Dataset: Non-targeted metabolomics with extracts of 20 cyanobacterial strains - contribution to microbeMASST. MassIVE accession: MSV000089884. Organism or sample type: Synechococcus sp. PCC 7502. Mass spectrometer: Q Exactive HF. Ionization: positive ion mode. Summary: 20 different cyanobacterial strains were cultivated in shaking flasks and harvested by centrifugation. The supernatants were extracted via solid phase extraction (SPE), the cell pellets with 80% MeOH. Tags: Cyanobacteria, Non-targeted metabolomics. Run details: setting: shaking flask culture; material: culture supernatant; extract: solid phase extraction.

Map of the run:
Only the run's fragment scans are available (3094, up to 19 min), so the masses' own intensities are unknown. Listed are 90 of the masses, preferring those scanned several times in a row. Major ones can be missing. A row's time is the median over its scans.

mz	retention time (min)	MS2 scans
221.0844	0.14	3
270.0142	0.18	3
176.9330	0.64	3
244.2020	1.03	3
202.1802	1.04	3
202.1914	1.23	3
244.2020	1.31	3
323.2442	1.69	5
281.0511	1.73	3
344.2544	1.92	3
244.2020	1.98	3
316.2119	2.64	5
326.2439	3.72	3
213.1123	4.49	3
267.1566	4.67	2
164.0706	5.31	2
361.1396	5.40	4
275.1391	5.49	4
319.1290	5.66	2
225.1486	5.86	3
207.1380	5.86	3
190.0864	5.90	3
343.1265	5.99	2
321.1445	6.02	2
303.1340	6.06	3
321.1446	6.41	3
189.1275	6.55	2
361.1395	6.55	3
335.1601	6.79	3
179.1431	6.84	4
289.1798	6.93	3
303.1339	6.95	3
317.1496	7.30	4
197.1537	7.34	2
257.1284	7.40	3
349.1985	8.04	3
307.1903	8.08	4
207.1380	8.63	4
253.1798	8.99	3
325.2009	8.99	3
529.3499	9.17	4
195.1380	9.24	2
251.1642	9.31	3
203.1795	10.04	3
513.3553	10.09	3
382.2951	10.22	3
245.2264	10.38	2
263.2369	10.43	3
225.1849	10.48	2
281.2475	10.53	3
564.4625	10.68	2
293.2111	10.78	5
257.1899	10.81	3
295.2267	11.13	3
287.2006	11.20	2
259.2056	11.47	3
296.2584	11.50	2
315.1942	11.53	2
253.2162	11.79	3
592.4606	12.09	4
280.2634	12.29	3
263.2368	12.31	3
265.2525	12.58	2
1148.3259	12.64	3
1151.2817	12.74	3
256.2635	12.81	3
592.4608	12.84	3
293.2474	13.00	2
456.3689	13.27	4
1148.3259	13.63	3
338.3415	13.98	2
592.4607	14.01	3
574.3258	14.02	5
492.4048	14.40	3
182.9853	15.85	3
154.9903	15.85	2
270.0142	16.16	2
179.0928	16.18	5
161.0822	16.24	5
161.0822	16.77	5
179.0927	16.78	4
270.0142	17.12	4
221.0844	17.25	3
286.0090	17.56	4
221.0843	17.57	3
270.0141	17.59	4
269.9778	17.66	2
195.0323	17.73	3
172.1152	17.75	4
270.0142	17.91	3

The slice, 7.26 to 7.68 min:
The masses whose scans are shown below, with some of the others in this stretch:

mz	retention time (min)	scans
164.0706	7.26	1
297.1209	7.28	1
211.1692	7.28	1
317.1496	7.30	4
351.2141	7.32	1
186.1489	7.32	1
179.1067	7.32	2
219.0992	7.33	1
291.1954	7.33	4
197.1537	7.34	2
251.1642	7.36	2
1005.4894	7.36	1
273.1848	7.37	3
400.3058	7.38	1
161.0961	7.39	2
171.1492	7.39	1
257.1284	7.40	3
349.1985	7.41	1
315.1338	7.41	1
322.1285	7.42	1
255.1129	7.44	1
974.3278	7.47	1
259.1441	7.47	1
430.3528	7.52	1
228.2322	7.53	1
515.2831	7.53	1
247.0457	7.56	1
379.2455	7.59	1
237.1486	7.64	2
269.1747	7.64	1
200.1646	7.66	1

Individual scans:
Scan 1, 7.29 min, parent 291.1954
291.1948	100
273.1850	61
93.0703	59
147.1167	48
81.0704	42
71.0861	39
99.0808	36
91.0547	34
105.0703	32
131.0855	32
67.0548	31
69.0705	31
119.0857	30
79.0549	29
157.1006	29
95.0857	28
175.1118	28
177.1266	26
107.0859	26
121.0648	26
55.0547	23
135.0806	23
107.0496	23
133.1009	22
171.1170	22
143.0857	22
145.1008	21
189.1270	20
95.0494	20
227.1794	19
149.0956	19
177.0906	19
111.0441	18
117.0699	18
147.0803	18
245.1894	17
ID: Ion formula C18H27O3+; adduct and structure open.

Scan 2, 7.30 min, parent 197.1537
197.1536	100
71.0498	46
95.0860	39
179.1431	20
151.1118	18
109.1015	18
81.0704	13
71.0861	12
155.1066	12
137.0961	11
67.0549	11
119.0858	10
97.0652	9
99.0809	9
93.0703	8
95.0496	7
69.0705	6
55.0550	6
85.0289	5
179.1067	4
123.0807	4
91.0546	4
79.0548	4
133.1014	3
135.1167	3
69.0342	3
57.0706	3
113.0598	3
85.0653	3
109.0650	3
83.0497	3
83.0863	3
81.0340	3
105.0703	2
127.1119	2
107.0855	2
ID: Ion formula C12H21O2+; adduct and structure open.

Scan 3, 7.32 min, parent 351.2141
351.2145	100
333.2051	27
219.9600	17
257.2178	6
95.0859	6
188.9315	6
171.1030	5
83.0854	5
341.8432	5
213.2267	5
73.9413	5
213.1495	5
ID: Precursor loses H2O to 333.2051. Ion formula probably C18H32NaO5+. Another ion of the same compound would help confirm this.

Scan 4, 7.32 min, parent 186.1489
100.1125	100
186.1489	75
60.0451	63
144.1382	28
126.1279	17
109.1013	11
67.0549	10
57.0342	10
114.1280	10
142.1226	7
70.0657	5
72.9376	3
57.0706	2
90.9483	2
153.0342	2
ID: Ion formula C10H20NO2+; adduct and structure open.

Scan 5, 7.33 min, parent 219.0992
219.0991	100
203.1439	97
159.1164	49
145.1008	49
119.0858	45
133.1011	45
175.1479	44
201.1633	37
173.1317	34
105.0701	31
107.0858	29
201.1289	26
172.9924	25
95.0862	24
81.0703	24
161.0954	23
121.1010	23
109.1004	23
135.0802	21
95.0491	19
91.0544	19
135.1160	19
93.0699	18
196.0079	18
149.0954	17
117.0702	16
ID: Ion formula C11H16NaO3+; adduct and structure open. Another ion of the same compound would help confirm this.

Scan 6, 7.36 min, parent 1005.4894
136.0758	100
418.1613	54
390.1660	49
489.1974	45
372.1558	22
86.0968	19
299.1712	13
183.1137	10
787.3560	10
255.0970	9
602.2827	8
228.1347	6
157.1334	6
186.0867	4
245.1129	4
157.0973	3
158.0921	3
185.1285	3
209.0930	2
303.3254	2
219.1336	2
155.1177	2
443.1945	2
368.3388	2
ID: Low-mass fragments fit 136.0758 C8H10NO+, 86.0968 C5H12N+. Often a marker: 136.0758 (tyrosine immonium), 86.0968 (leucine or isoleucine immonium); isomers are possible.

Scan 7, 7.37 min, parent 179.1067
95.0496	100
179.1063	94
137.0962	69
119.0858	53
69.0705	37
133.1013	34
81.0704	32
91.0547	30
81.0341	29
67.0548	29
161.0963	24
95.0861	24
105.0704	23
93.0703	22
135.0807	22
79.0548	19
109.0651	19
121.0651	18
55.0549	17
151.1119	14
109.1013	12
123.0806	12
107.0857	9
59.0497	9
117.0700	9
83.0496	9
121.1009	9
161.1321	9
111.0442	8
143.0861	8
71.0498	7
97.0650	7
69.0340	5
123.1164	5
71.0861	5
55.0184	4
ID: Ion formula C11H15O2+; adduct and structure open.

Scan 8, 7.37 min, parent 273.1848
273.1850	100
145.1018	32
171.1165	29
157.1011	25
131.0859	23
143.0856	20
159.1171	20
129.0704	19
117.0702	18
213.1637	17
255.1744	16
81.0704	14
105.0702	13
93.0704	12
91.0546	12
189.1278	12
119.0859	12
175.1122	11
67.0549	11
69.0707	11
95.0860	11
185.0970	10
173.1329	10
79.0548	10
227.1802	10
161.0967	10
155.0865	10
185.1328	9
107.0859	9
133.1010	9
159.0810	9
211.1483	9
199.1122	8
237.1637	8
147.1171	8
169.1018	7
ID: Ion formula C18H25O2+; adduct and structure open.

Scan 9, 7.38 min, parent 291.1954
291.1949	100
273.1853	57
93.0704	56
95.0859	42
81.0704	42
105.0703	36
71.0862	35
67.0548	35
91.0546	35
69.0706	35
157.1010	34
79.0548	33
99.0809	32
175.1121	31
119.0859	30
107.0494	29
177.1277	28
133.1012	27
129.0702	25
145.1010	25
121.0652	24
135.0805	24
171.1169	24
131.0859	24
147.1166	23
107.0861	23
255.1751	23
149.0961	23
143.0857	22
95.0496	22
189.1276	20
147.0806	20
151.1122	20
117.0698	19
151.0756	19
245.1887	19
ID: Level 3: related to the [M+H-H2O]+ ion of Prostaglandin A1, CCCCCC(O)C=CC1C=CC(=O)C1CCCCCCC(=O)O, with -C2H4 (-28.0313 Da). That gives C18H27O3+. The scaffold is a hypothesis.

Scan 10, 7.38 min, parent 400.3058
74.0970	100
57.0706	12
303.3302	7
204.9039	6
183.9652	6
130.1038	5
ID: Ion formula probably C22H42NO5+.

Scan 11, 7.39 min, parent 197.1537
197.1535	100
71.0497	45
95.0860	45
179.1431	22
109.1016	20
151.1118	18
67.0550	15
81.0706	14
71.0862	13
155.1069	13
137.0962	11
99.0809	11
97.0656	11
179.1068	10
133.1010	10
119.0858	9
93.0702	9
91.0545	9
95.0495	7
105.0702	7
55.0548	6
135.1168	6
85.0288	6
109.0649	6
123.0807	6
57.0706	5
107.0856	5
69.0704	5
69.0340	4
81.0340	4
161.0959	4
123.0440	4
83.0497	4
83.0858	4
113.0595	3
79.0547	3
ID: Ion formula C12H21O2+; adduct and structure open.

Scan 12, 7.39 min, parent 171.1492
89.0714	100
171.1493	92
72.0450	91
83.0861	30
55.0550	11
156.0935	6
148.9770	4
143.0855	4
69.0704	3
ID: C9H19N2O+; most likely C9H18N2O as [M+H]+. No structure assigned.
Structure candidates for C9H18N2O [M+H]+, most likely first: 3-Cyclohexyl-1,1-dimethylurea, CN(C)C(=O)NC1CCCCC1, p=28% | none of these, p=72%

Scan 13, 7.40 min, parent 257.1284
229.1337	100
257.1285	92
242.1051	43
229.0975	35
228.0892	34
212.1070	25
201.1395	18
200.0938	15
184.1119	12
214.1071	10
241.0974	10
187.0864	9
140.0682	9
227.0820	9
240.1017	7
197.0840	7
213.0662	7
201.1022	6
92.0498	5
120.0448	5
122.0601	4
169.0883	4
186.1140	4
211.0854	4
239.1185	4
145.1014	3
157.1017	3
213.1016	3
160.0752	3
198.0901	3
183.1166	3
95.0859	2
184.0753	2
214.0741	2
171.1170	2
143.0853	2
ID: Ion formula C15H17N2O2+; adduct and structure open. May be an in-source fragment.

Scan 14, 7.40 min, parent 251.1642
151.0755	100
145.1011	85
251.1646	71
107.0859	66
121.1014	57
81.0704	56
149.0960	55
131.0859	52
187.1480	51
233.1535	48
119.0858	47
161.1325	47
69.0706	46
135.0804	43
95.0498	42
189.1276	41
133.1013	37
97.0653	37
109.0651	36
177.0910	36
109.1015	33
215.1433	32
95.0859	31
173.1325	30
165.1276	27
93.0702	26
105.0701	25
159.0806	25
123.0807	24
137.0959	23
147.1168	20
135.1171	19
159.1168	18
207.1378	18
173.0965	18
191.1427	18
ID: C15H23O3+; most likely C15H22O3 as [M+H]+. No structure assigned.
Structure candidates for C15H22O3 [M+H]+, most likely first: 2-cis,4-trans-xanthoxin, CC(C=CC12OC1(C)CC(O)CC2(C)C)=CC=O, p=40% | none of these, p=60%

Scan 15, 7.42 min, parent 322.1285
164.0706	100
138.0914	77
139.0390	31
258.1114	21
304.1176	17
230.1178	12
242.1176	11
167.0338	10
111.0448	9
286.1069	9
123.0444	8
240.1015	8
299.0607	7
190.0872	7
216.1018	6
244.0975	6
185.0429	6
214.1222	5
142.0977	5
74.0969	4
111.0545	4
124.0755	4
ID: C16H20NO6+; most likely C16H19NO6 as [M+H]+. No structure assigned.

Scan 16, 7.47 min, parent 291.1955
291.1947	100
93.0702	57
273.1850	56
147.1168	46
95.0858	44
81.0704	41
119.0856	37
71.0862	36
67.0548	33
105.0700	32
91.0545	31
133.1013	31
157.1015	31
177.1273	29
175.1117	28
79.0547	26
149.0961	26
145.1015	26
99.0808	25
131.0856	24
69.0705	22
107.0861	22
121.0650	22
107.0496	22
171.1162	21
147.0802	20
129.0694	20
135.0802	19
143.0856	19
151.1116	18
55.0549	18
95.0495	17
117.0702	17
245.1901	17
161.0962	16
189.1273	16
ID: Ion formula C18H27O3+; adduct and structure open.

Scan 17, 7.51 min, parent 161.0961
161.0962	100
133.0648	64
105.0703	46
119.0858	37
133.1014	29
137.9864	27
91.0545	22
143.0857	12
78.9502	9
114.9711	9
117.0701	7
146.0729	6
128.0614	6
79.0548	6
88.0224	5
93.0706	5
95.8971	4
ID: Ion formula C11H13O+; adduct and structure open.

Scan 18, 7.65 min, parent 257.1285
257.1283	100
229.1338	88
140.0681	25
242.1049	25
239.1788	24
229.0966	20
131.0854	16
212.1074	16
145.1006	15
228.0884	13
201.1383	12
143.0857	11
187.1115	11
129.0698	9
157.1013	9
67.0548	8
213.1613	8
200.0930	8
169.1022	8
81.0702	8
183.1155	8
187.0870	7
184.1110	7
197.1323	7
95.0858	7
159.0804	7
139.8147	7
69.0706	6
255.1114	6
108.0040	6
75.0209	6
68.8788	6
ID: Precursor loses CO to 229.1338, CH3NO to 212.1074. Ion formula probably C15H17N2O2+.

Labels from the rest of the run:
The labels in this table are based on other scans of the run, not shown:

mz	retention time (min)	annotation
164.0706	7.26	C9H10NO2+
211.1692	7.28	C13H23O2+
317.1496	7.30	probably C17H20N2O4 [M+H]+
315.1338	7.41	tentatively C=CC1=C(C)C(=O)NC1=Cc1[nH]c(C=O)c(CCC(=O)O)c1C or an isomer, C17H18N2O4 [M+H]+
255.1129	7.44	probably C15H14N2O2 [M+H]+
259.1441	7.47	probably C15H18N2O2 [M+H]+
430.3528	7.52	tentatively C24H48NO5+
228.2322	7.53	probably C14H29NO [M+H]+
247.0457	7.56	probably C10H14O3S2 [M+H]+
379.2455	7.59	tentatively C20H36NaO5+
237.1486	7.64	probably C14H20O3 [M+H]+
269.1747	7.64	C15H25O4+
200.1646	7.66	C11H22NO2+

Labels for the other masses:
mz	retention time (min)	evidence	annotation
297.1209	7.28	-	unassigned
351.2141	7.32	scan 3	tentatively C18H32NaO5+
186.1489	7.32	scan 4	C10H20NO2+
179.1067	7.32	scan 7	C11H15O2+
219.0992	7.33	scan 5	probably C11H16NaO3+
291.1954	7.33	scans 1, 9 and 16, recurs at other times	C18H27O3+ (perhaps background, or a peak's tail)
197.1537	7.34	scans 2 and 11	C12H21O2+
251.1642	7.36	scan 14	probably C15H22O3 [M+H]+
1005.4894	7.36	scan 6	unassigned
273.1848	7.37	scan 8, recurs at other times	C18H25O2+ (perhaps background, or a peak's tail)
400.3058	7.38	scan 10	tentatively C22H42NO5+
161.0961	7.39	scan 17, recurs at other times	C11H13O+ (perhaps background, or a peak's tail)
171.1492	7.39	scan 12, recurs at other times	probably C9H18N2O [M+H]+ (perhaps background, or a peak's tail)
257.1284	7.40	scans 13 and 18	C15H17N2O2+
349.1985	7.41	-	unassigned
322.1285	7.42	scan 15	probably C16H19NO6 [M+H]+
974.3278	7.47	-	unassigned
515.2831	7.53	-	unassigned